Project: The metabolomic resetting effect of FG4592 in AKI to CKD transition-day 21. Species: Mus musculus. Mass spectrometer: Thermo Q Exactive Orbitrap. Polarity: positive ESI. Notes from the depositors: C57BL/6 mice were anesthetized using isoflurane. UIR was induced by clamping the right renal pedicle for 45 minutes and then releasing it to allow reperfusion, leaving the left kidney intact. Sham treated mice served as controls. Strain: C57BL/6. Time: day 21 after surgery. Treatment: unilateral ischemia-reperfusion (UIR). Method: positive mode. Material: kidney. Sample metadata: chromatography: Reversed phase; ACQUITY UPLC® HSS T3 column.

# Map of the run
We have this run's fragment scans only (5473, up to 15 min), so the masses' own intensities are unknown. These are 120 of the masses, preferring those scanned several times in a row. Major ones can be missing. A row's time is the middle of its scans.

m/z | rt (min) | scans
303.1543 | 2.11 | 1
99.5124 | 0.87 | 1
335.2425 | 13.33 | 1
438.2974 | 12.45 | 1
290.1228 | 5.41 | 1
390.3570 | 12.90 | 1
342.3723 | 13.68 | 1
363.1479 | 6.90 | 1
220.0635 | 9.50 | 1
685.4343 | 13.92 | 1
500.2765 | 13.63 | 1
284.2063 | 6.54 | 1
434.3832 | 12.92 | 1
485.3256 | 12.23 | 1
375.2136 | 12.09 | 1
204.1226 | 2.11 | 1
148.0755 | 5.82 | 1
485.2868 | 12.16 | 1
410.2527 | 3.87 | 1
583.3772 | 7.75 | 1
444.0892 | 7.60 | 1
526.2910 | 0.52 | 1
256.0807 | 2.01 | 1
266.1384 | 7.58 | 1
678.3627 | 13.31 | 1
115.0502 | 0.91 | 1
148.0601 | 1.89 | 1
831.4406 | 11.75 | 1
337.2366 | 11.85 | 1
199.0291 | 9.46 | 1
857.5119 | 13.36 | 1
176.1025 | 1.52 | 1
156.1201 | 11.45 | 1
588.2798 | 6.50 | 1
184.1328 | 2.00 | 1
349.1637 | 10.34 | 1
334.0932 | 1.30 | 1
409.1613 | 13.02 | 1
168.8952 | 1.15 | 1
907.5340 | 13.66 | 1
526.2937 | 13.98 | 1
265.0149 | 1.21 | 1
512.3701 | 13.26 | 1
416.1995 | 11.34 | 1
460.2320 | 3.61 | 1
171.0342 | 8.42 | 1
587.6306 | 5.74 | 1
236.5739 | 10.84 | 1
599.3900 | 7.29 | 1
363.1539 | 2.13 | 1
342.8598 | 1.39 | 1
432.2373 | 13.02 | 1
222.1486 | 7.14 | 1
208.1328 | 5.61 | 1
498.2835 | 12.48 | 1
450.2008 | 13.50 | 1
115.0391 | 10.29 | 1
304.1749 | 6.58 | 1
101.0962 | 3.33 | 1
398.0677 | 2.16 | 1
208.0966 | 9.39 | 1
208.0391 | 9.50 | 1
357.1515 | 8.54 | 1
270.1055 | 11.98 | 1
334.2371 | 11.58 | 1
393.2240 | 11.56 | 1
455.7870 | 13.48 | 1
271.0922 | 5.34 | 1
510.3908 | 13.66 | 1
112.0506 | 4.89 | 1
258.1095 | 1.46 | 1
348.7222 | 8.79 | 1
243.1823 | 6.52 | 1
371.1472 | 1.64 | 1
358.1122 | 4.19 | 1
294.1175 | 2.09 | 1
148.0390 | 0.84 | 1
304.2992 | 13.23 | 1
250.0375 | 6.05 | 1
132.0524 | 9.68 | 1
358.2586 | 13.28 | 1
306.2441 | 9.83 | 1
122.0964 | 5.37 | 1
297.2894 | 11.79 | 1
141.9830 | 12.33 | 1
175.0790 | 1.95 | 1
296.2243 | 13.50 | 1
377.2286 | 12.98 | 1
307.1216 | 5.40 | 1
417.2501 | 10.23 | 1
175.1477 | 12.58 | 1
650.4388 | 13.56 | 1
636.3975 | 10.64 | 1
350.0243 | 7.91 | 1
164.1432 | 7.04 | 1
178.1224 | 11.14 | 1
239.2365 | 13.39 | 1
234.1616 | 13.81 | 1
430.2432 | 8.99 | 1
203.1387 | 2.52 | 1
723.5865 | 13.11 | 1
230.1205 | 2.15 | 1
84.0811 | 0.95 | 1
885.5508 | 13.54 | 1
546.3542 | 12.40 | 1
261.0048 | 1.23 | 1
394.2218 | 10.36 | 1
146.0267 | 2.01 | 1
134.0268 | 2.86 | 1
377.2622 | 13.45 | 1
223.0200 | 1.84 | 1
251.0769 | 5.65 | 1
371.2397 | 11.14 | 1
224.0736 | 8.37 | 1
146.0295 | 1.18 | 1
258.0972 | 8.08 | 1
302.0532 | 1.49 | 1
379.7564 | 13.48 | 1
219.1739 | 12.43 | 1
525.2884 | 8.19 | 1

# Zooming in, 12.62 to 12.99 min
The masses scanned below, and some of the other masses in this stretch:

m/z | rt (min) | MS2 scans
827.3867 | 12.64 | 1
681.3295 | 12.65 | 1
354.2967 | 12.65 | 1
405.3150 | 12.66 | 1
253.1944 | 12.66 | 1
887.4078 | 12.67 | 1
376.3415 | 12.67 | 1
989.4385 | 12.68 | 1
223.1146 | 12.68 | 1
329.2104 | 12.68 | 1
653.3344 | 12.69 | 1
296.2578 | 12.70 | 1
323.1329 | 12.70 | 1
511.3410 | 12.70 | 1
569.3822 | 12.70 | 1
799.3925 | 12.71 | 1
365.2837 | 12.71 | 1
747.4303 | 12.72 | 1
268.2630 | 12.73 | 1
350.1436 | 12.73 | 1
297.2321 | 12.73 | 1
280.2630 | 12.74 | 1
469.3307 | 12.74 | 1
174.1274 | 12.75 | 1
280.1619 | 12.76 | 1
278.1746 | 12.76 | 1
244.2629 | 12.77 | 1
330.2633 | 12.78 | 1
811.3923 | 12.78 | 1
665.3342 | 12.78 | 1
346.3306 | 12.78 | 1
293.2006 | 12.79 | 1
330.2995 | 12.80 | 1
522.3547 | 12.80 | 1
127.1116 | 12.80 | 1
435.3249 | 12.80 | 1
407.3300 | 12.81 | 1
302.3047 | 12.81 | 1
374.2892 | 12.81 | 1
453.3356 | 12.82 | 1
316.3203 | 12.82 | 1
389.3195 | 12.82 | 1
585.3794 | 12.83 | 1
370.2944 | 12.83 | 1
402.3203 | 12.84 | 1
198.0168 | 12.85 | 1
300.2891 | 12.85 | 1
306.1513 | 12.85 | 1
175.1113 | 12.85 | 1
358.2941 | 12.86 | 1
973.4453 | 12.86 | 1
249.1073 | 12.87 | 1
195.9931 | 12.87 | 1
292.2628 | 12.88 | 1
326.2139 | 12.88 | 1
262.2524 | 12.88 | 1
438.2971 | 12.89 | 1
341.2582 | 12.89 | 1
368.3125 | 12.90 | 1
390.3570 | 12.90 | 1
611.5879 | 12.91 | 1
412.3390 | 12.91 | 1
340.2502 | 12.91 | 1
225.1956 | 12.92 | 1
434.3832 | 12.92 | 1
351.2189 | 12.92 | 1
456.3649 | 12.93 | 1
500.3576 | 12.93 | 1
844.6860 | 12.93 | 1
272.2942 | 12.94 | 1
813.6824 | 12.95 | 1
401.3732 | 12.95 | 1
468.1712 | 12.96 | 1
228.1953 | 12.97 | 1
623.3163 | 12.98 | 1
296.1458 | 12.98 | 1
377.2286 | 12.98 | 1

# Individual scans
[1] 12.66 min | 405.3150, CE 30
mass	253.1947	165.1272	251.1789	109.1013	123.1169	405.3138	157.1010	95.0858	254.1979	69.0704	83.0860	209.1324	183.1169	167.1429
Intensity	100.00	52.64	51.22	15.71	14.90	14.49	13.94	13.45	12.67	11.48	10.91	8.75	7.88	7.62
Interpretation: Best ion formula, uncertain: C29H41O+. Confidence 0.59.
Fragment ions:
- 69.0704 = C5H9+
- 83.0860 = C6H11+
- 95.0858 = C7H11+
- 109.1013 = C8H13+
- 123.1169 = C9H15+
- 157.1010 = C12H13+
- 165.1272 = C11H17O+
- 167.1429 = C11H19O+
- 183.1169 = C14H15+
- 209.1324 = C16H17+
- 251.1789 = C19H23+
- 253.1947 = C19H25+
- 405.3138 = C29H41O+ precursor

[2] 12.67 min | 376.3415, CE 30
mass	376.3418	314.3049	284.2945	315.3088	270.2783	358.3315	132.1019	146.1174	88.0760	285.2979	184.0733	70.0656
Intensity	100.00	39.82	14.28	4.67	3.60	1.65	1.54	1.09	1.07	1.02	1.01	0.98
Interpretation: The ion is C21H46NO4+. Confidence 0.99.
Fragment ions:
- 284.2945 = C18H38NO+ (loss of C3H8O3)
- 314.3049 = C19H40NO2+ (loss of C2H6O2)
- 358.3315 = C21H44NO3+ (loss of H2O)
- 376.3418 = C21H46NO4+ precursor

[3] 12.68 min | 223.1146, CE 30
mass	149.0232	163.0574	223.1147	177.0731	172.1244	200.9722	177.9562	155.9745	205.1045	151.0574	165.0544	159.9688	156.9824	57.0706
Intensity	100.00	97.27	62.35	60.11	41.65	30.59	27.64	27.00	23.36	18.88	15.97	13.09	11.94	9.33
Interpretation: Best ion formula, uncertain: C13H19OS+. This spectrum alone may not be enough to confirm it. Confidence 0.84.
Fragment ions:
- 57.0706 = C4H9+
- 151.0574 = C9H11S+ (loss of C4H8O)
- 163.0574 = C10H11S+ (loss of C3H8O)
- 172.1244 = C13H16+•
- 177.0731 = C11H13S+ (loss of C2H6O)
- 205.1045 = C13H17S+ (loss of H2O)
- 223.1147 = C13H19OS+ precursor

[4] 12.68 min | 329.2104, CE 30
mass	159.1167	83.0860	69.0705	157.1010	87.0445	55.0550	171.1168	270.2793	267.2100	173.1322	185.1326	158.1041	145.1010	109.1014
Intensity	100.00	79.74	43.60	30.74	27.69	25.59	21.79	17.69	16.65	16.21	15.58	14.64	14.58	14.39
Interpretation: The ion is C21H29O3+. Confidence 0.97.
Fragment ions:
- 55.0550 = C4H7+
- 69.0705 = C5H9+
- 83.0860 = C6H11+
- 87.0445 = C4H7O2+
- 109.1014 = C8H13+
- 145.1010 = C11H13+
- 157.1010 = C12H13+
- 159.1167 = C12H15+
- 171.1168 = C13H15+
- 173.1322 = C13H17+
- 185.1326 = C14H17+

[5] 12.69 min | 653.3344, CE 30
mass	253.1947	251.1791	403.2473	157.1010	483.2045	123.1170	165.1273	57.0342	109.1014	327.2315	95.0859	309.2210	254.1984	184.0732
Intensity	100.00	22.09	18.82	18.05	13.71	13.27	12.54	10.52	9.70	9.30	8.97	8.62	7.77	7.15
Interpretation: Small ions: 157.1010 C12H13+, 123.1170 C9H15+, 109.1014 C8H13+, 95.0859 C7H11+.

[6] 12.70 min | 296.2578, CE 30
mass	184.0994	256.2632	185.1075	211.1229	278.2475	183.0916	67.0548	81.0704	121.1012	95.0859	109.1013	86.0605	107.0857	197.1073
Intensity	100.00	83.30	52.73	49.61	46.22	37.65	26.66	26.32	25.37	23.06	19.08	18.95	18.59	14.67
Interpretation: C18H34NO2+; most likely C18H33NO2 as [M+H]+. No structure assigned. Confidence 0.82.
Fragment ions:
- 67.0548 = C5H7+
- 81.0704 = C6H9+
- 86.0605 = C4H8NO+
- 95.0859 = C7H11+
- 107.0857 = C8H11+
- 109.1013 = C8H13+
- 121.1012 = C9H13+
- 278.2475 = C18H32NO+ (loss of H2O)

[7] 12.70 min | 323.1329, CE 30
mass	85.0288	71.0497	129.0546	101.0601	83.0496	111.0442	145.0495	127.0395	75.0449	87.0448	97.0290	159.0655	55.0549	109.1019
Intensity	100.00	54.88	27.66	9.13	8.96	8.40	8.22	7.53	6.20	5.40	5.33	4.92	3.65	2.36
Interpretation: The ion is C13H23O9+. Confidence 1.00. Class: Organooxygen compounds.
Possible structures for C13H24O10 [M+H-H2O]+ (probability):
- methyl 2-O-fucopyranosyl-galactoside, COC1OC(CO)C(O)C(O)C1OC1OC(C)C(O)C(O)C1O (0.06)
- COC1C(O)C(CO)OC(O)C1OC1OC(C)C(O)C(O)C1O (0.06)
- other (0.88)
Fragment ions:
- 71.0497 = C4H7O+
- 75.0449 = C3H7O2+
- 83.0496 = C5H7O+
- 85.0288 = C4H5O2+
- 87.0448 = C4H7O2+
- 97.0290 = C5H5O2+
- 101.0601 = C5H9O2+
- 111.0442 = C6H7O2+
- 127.0395 = C6H7O3+
- 129.0546 = C6H9O3+
- 145.0495 = C6H9O4+
- 159.0655 = C7H11O4+

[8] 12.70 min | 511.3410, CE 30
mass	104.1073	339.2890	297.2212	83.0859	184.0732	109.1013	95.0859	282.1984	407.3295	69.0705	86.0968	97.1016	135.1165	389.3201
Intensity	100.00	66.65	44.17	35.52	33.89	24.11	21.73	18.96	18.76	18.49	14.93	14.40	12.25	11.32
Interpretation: Small ions: 135.1165 C10H15+, 109.1013 C8H13+, 104.1073 C5H14NO+, 97.1016 C7H13+, 95.0859 C7H11+, 86.0968 C5H12N+, 83.0859 C6H11+, 69.0705 C5H9+. Commonly read as 104.1073 (choline), though other structures fit.

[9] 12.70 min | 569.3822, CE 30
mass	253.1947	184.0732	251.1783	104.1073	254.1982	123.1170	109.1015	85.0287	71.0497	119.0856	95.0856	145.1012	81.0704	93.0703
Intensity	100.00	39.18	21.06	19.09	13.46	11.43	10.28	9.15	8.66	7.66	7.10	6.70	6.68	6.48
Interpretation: Small ions: 145.1012 C11H13+, 123.1170 C9H15+, 119.0856 C9H11+, 109.1015 C8H13+, 104.1073 C5H14NO+, 95.0856 C7H11+, 93.0703 C7H9+, 85.0287 C4H5O2+, 81.0704 C6H9+, 71.0497 C4H7O+. Commonly read as 104.1073 (choline), though other structures fit.

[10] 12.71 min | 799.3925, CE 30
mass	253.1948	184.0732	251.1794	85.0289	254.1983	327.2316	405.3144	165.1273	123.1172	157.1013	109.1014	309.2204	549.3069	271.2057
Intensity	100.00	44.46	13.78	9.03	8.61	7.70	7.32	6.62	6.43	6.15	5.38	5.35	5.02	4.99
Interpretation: Small ions: 157.1013 C12H13+, 123.1172 C9H15+, 109.1014 C8H13+, 85.0289 C4H5O2+.

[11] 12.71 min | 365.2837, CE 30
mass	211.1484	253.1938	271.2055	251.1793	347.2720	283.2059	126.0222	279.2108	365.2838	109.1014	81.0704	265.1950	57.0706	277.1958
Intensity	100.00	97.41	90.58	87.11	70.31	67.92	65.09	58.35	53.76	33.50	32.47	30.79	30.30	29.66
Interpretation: Small ions: 109.1014 C8H13+, 81.0704 C6H9+.

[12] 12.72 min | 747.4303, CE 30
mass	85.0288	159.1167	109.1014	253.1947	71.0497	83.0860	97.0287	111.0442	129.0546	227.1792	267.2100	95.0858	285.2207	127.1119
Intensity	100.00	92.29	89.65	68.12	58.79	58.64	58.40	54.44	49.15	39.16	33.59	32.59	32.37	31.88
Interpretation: Best ion formula, uncertain: C41H63O12+. Confidence 0.81.
Fragment ions:
- 71.0497 = C4H7O+
- 83.0860 = C6H11+
- 85.0288 = C4H5O2+
- 95.0858 = C7H11+
- 97.0287 = C5H5O2+
- 109.1014 = C8H13+
- 111.0442 = C6H7O2+
- 127.1119 = C8H15O+
- 129.0546 = C6H9O3+
- 159.1167 = C12H15+
- 227.1792 = C17H23+
- 253.1947 = C19H25+

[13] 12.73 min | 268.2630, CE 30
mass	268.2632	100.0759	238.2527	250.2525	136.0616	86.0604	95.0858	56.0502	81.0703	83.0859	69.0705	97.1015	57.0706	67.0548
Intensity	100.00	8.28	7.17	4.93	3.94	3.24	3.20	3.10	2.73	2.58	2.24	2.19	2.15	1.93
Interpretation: The ion is C17H34NO+. Confidence 1.00.
Fragment ions:
- 56.0502 = C3H6N+
- 57.0706 = C4H9+
- 67.0548 = C5H7+
- 69.0705 = C5H9+
- 81.0703 = C6H9+
- 83.0859 = C6H11+
- 86.0604 = C4H8NO+
- 95.0858 = C7H11+
- 97.1015 = C7H13+
- 100.0759 = C5H10NO+
- 238.2527 = C16H32N+ (loss of CH2O)
- 250.2525 = C17H32N+ (loss of H2O)
- 268.2632 = C17H34NO+ precursor

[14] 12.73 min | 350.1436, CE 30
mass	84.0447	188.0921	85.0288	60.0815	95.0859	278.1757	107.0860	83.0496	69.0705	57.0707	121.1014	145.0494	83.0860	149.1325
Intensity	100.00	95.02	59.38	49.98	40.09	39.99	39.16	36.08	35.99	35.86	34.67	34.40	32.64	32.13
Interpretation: Precursor ion composition C14H24NO9+; no structure assigned.
Fragment ions:
- 57.0707 = C4H9+
- 69.0705 = C5H9+
- 83.0496 = C5H7O+
- 83.0860 = C6H11+
- 85.0288 = C4H5O2+
- 95.0859 = C7H11+
- 107.0860 = C8H11+
- 121.1014 = C9H13+
- 145.0494 = C6H9O4+
- 149.1325 = C11H17+
- 188.0921 = C8H14NO4+

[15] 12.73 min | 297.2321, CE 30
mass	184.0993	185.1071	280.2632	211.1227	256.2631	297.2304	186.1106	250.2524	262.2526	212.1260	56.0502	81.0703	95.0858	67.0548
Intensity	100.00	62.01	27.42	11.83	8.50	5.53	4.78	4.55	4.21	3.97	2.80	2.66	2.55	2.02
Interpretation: [M+H]+ of C20H28N2; a weak lead is N-(1-Methylheptyl)-N'-phenyl-1,4-benzenediamine, CCCCCCC(C)Nc1ccc(Nc2ccccc2)cc1 or something close to it. Confidence 0.65.
Possible structures for C20H28N2 [M+H]+ (probability):
- N-(1-Methylheptyl)-N'-phenyl-1,4-benzenediamine, CCCCCCC(C)Nc1ccc(Nc2ccccc2)cc1 (0.36)
- 1-N-(2-ethylhexyl)-4-N-phenylbenzene-1,4-diamine, CCCCC(CC)CNc1ccc(Nc2ccccc2)cc1 (0.09)
- 1-N-octyl-4-N-phenylbenzene-1,4-diamine, CCCCCCCCNc1ccc(Nc2ccccc2)cc1 (0.04)
- other (0.51)
Fragment ions:
- 184.0993 = C12H12N2+•
- 185.1071 = C12H13N2+
- 211.1227 = C14H15N2+ (loss of C6H14)
- 297.2304 = C20H29N2+ precursor

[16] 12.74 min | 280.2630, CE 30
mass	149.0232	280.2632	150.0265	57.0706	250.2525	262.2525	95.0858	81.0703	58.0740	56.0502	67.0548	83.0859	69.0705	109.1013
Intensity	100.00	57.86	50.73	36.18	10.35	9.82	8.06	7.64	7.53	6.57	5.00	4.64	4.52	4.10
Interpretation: Best ion formula, uncertain: C18H34NO+. Some main peaks are unassigned, so the spectrum may be mixed.

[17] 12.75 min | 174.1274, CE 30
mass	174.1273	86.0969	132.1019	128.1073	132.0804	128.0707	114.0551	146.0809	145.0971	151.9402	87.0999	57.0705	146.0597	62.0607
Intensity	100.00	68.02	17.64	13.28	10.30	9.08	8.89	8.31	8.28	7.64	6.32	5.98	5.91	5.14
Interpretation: Best ion formula, uncertain: C12H16N+. Confidence 0.56. The spectrum may be mixed.
Possible structures for C12H15N [M+H]+ (probability):
- 3-(2-methylpropyl)-1H-indole, CC(C)Cc1c[nH]c2ccccc12 (0.13)
- 3-butyl-1H-indole, CCCCc1c[nH]c2ccccc12 (0.06)
- other (0.81)
Fragment ions:
- 57.0705 = C4H9+
- 86.0969 = C5H12N+ (loss of C7H4)
- 132.0804 = C9H10N+ (loss of C3H6)
- 174.1273 = C12H16N+ precursor

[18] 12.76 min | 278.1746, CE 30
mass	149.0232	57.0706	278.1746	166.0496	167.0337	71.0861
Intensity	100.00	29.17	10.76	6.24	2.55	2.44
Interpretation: Best ion formula, uncertain: C16H24NO3+. Confidence 0.79.
Fragment ions:
- 57.0706 = C4H9+
- 149.0232 = C8H5O3+
- 166.0496 = C8H8NO3+
- 278.1746 = C16H24NO3+ precursor

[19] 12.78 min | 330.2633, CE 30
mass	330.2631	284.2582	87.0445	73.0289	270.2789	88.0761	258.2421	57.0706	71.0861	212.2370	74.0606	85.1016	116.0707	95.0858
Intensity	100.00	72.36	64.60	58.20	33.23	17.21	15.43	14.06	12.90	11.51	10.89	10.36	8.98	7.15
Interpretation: C18H36NO4+; most likely C18H35NO4 as [M+H]+. No structure assigned. Confidence 0.81.
Fragment ions:
- 57.0706 = C4H9+
- 71.0861 = C5H11+
- 73.0289 = C3H5O2+
- 74.0606 = C3H8NO+
- 85.1016 = C6H13+
- 87.0445 = C4H7O2+
- 88.0761 = C4H10NO+
- 95.0858 = C7H11+
- 116.0707 = C5H10NO2+
- 212.2370 = C14H30N+
- 284.2582 = C17H34NO2+ (loss of CH2O2)
- 330.2631 = C18H36NO4+ precursor

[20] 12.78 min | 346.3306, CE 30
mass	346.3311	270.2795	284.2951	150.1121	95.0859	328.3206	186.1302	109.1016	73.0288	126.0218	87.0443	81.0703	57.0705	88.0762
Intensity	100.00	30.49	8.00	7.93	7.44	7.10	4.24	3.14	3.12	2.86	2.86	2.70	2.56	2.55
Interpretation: Best ion formula, uncertain: C20H44NO3+. Confidence 0.76.
Possible structures for C20H44NO3 [M]+ (probability):
- tris(2-hydroxyethyl)-tetradecylazanium, CCCCCCCCCCCCCC[N+](CCO)(CCO)CCO (0.16)
- other (0.84)
Fragment ions:
- 57.0705 = C4H9+
- 73.0288 = C3H5O2+
- 81.0703 = C6H9+
- 87.0443 = C4H7O2+
- 88.0762 = C4H10NO+
- 95.0859 = C7H11+
- 109.1016 = C8H13+
- 150.1121 = C6H16NO3+
- 270.2795 = C17H36NO+ (loss of C3H8O2)
- 284.2951 = C18H38NO+ (loss of C2H6O2)
- 328.3206 = C20H42NO2+ (loss of H2O)
- 346.3311 = C20H44NO3+ precursor

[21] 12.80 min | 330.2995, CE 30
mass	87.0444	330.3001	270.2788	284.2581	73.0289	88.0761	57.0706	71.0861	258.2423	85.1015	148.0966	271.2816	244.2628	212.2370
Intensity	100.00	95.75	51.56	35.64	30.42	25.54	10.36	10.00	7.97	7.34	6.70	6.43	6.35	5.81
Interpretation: The ion is C19H40NO3+. Confidence 0.96.
Fragment ions:
- 57.0706 = C4H9+
- 71.0861 = C5H11+
- 73.0289 = C3H5O2+
- 85.1015 = C6H13+
- 87.0444 = C4H7O2+
- 88.0761 = C4H10NO+
- 148.0966 = C6H14NO3+
- 212.2370 = C14H30N+
- 258.2423 = C15H32NO2+ (loss of C4H8O)
- 270.2788 = C17H36NO+ (loss of C2H4O2)
- 284.2581 = C17H34NO2+ (loss of C2H6O)
- 330.3001 = C19H40NO3+ precursor

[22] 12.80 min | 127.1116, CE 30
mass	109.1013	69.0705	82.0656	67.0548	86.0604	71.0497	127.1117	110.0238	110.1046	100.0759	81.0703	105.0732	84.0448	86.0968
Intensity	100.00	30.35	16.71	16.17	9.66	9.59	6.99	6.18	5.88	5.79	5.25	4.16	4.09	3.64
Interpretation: The ion is C8H15O+. Possibly formed in the source. Confidence 1.00.
Fragment ions:
- 67.0548 = C5H7+ (loss of C3H8O)
- 69.0705 = C5H9+ (loss of C3H6O)
- 71.0497 = C4H7O+ (loss of C4H8)
- 81.0703 = C6H9+ (loss of C2H6O)
- 109.1013 = C8H13+ (loss of H2O)
- 127.1117 = C8H15O+ precursor

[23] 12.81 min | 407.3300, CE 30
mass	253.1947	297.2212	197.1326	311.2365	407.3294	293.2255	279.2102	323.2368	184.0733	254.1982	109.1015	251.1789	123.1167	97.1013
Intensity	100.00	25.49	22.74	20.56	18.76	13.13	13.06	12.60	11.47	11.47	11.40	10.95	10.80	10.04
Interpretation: The ion is C29H43O+. Confidence 0.94.
Fragment ions:
- 97.1013 = C7H13+
- 109.1015 = C8H13+
- 123.1167 = C9H15+
- 197.1326 = C15H17+
- 251.1789 = C19H23+
- 253.1947 = C19H25+
- 279.2102 = C21H27+
- 297.2212 = C21H29O+
- 311.2365 = C22H31O+ (loss of C7H12)
- 323.2368 = C23H31O+ (loss of C6H12)
- 407.3294 = C29H43O+ precursor

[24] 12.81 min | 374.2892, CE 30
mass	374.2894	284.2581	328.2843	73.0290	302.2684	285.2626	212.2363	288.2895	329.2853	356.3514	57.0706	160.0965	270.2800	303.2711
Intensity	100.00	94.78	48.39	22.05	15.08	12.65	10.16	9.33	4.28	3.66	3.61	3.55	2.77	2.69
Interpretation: Best ion formula, uncertain: C20H40NO5+. Confidence 0.74.
Fragment ions:
- 73.0290 = C3H5O2+
- 284.2581 = C17H34NO2+ (loss of C3H6O3)
- 288.2895 = C17H38NO2+ (loss of C3H2O3)
- 302.2684 = C17H36NO3+ (loss of C3H4O2)
- 328.2843 = C19H38NO3+ (loss of CH2O2)
- 374.2894 = C20H40NO5+ precursor

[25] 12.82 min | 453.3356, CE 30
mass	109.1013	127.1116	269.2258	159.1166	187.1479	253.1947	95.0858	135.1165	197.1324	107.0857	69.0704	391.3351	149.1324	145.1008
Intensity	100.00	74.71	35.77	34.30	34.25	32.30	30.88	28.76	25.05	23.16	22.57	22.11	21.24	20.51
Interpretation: The ion is C30H45O3+. Confidence 1.00.
Fragment ions:
- 69.0704 = C5H9+
- 95.0858 = C7H11+
- 107.0857 = C8H11+
- 109.1013 = C8H13+
- 127.1116 = C8H15O+
- 135.1165 = C10H15+
- 145.1008 = C11H13+
- 149.1324 = C11H17+
- 159.1166 = C12H15+
- 187.1479 = C14H19+
- 197.1324 = C15H17+
- 253.1947 = C19H25+

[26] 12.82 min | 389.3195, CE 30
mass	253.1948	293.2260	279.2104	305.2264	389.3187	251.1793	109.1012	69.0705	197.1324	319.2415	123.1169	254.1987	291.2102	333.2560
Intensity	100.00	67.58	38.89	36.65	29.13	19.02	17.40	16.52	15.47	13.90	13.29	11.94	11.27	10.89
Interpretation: The ion is C29H41+. Another ion of the same compound would help confirm this. Confidence 0.91.
Fragment ions:
- 69.0705 = C5H9+
- 109.1012 = C8H13+
- 123.1169 = C9H15+
- 197.1324 = C15H17+
- 251.1793 = C19H23+
- 253.1948 = C19H25+
- 279.2104 = C21H27+
- 291.2102 = C22H27+ (loss of C7H14)
- 293.2260 = C22H29+ (loss of C7H12)
- 305.2264 = C23H29+ (loss of C6H12)
- 319.2415 = C24H31+ (loss of C5H10)
- 389.3187 = C29H41+ precursor

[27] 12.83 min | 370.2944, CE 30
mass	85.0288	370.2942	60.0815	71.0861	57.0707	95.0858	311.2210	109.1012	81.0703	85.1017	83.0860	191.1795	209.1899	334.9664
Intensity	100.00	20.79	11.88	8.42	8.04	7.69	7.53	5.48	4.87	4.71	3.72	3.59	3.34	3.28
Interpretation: CAR 14:1, C21H39NO4, [M+H]+; acylcarnitine by its class-specific fragments.
Fragment ions:
- 57.0707 = C4H9+
- 60.0815 = C3H10N+
- 71.0861 = C5H11+
- 81.0703 = C6H9+
- 85.0288 = C4H5O2+
- 85.1017 = C6H13+
- 95.0858 = C7H11+
- 109.1012 = C8H13+
- 370.2942 = C21H40NO4+ precursor

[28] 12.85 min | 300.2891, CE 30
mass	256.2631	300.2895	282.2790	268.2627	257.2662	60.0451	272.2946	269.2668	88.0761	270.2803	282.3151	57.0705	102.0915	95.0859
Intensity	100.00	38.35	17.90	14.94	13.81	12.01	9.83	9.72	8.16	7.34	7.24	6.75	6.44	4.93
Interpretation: The ion is C18H38NO2+. Confidence 0.98.
Fragment ions:
- 57.0705 = C4H9+
- 60.0451 = C2H6NO+
- 88.0761 = C4H10NO+
- 95.0859 = C7H11+
- 102.0915 = C5H12NO+
- 256.2631 = C16H34NO+ (loss of C2H4O)
- 270.2803 = C17H36NO+ (loss of CH2O)
- 272.2946 = C17H38NO+ (loss of CO)
- 282.2790 = C18H36NO+ (loss of H2O)
- 300.2895 = C18H38NO2+ precursor

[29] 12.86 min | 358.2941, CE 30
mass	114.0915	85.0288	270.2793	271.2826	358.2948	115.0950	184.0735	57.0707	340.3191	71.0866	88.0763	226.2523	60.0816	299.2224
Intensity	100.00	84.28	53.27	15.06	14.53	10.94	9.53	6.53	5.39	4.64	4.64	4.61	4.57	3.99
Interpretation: acylcarnitine; CAR 13:0; C20H39NO4; [M+H]+.
Fragment ions:
- 57.0707 = C4H9+
- 60.0816 = C3H10N+
- 71.0866 = C5H11+
- 85.0288 = C4H5O2+
- 88.0763 = C4H10NO+
- 114.0915 = C6H12NO+
- 270.2793 = C17H36NO+ (loss of C3H4O3)
- 358.2948 = C20H40NO4+ precursor

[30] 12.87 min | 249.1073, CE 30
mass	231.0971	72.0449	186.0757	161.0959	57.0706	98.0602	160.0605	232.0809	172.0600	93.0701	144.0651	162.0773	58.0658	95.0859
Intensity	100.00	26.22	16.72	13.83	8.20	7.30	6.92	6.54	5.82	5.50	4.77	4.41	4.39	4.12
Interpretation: C9H17N2O6+; most likely C9H16N2O6 as [M+H]+. No structure assigned. Confidence 0.83.
Fragment ions:
- 57.0706 = C4H9+
- 58.0658 = C3H8N+
- 72.0449 = C3H6NO+
- 93.0701 = C7H9+
- 95.0859 = C7H11+
- 98.0602 = C5H8NO+
- 144.0651 = C6H10NO3+
- 160.0605 = C6H10NO4+ (loss of C3H7NO2)
- 162.0773 = C6H12NO4+ (loss of C3H5NO2)
- 172.0600 = C7H10NO4+ (loss of C2H7NO2)
- 186.0757 = C8H12NO4+ (loss of CH5NO2)
- 231.0971 = C9H15N2O5+ (loss of H2O)

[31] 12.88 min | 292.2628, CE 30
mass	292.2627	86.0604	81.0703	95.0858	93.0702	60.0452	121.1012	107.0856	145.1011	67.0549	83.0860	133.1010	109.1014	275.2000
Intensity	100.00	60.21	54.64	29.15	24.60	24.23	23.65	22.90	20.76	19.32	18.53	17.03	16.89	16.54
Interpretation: The ion is C19H34NO+. Confidence 0.92.
Fragment ions:
- 60.0452 = C2H6NO+
- 67.0549 = C5H7+
- 81.0703 = C6H9+
- 83.0860 = C6H11+
- 86.0604 = C4H8NO+
- 93.0702 = C7H9+
- 95.0858 = C7H11+
- 107.0856 = C8H11+
- 109.1014 = C8H13+
- 121.1012 = C9H13+
- 133.1010 = C10H13+
- 145.1011 = C11H13+
- 292.2627 = C19H34NO+ precursor

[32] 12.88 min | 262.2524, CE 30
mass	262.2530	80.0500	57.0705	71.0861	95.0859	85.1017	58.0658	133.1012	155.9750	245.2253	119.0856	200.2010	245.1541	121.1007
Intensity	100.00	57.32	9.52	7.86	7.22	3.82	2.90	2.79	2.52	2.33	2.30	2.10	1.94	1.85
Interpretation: The ion is C18H32N+. Confidence 1.00. Class: Pyridines and derivatives.
Fragment ions:
- 57.0705 = C4H9+
- 58.0658 = C3H8N+
- 71.0861 = C5H11+
- 80.0500 = C5H6N+
- 85.1017 = C6H13+
- 95.0859 = C7H11+
- 119.0856 = C9H11+
- 133.1012 = C10H13+
- 262.2530 = C18H32N+ precursor

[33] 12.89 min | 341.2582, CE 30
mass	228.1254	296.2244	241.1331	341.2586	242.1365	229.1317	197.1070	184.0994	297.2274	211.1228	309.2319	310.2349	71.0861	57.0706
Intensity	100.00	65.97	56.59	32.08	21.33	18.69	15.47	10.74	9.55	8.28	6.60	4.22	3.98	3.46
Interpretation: C22H33N2O+; most likely C22H32N2O as [M+H]+. No structure assigned. Confidence 0.88.
Fragment ions:
- 184.0994 = C12H12N2+•
- 197.1070 = C13H13N2+
- 211.1228 = C14H15N2+
- 228.1254 = C14H16N2O+•
- 241.1331 = C15H17N2O+
- 296.2244 = C20H28N2+•
- 341.2586 = C22H33N2O+ precursor

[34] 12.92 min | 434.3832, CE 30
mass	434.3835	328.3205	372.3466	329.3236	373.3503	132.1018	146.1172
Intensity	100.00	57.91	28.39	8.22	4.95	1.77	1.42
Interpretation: The ion is C24H52NO5+. Confidence 0.96. Class: Organonitrogen compounds.
Fragment ions:
- 328.3205 = C20H42NO2+
- 372.3466 = C22H46NO3+ (loss of C2H6O2)
- 434.3835 = C24H52NO5+ precursor

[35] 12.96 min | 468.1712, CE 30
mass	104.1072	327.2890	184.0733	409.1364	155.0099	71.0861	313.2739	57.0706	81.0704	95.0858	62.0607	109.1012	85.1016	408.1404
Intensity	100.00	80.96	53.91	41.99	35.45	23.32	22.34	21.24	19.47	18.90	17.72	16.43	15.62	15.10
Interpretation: Small ions: 109.1012 C8H13+, 104.1072 C5H14NO+, 95.0858 C7H11+, 85.1016 C6H13+, 81.0704 C6H9+, 71.0861 C5H11+, 62.0607 C2H8NO+. Commonly read as 104.1072 (choline), though other structures fit.

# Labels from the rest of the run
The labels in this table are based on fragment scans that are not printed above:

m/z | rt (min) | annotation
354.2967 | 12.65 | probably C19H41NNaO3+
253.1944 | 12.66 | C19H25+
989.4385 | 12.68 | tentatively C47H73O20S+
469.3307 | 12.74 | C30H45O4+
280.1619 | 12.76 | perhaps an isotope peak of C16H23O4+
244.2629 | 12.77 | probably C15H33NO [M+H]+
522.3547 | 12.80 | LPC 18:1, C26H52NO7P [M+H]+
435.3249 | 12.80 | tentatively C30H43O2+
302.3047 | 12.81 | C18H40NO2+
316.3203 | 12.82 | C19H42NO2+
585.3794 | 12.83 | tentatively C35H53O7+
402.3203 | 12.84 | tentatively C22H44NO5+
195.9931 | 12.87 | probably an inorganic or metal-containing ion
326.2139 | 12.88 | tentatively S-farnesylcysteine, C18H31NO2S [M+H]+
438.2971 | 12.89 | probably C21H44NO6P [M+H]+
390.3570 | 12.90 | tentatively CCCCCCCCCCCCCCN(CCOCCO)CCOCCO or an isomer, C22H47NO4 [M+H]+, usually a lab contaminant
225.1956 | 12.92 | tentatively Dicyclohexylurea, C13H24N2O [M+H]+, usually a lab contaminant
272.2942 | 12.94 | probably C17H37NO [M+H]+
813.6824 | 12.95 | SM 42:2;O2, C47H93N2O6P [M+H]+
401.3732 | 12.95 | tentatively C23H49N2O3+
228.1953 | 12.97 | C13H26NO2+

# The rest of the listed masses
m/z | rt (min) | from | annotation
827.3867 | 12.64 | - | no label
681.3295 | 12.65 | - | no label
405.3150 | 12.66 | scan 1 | tentatively C29H41O+
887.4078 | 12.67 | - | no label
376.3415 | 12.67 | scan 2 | C21H46NO4+
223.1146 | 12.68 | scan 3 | tentatively C13H19OS+
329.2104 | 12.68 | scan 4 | C21H29O3+
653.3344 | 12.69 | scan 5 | no label
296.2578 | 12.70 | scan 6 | probably C18H33NO2 [M+H]+
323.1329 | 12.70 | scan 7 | C13H23O9+
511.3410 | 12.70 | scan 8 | no label
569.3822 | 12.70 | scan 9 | no label
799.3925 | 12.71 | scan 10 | no label
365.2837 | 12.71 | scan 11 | no label
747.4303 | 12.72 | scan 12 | tentatively C41H63O12+
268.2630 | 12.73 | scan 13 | C17H34NO+
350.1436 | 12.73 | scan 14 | C14H24NO9+
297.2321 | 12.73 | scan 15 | tentatively N-(1-Methylheptyl)-N'-phenyl-1,4-benzenediamine or an isomer, C20H28N2 [M+H]+
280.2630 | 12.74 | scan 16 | tentatively C18H34NO+ (the spectrum may be mixed)
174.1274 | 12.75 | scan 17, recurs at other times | tentatively C12H16N+ (the spectrum may be mixed) (perhaps background, or a peak's tail)
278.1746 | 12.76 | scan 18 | tentatively C16H24NO3+
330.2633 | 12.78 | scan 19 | probably C18H35NO4 [M+H]+
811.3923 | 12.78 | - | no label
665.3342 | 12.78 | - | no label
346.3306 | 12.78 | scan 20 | tentatively C20H44NO3+
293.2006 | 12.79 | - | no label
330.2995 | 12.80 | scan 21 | C19H40NO3+
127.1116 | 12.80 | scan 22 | C8H15O+
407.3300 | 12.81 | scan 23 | C29H43O+
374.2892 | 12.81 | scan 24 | tentatively C20H40NO5+
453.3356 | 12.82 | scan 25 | C30H45O3+
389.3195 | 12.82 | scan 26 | probably C29H41+
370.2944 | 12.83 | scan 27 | CAR 14:1, C21H39NO4 [M+H]+
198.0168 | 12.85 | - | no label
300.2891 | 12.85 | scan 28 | C18H38NO2+
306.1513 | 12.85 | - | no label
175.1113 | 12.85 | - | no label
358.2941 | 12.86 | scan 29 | CAR 13:0, C20H39NO4 [M+H]+
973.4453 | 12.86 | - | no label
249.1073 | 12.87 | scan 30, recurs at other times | probably C9H16N2O6 [M+H]+ (perhaps background, or a peak's tail)
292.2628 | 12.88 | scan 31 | C19H34NO+
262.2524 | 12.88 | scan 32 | C18H32N+
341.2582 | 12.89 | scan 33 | probably C22H32N2O [M+H]+
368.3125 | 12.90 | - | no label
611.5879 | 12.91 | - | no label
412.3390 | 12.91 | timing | probably [M+Na]+ of the molecule that gives 390.3570 (tentatively CCCCCCCCCCCCCCN(CCOCCO)CCOCCO or an isomer), usually a lab contaminant
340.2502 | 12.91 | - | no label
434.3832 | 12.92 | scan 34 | C24H52NO5+
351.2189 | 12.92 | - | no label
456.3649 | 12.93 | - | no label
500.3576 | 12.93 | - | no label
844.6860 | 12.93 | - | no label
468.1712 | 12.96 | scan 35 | no label
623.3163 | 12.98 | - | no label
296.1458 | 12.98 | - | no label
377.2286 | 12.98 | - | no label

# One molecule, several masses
- At 12.90 min, 2 masses probably come from one molecule, tentatively CCCCCCCCCCCCCCN(CCOCCO)CCOCCO or an isomer (C22H47NO4), usually a lab contaminant: 390.3570 [M+H]+ and 412.3390 [M+Na]+.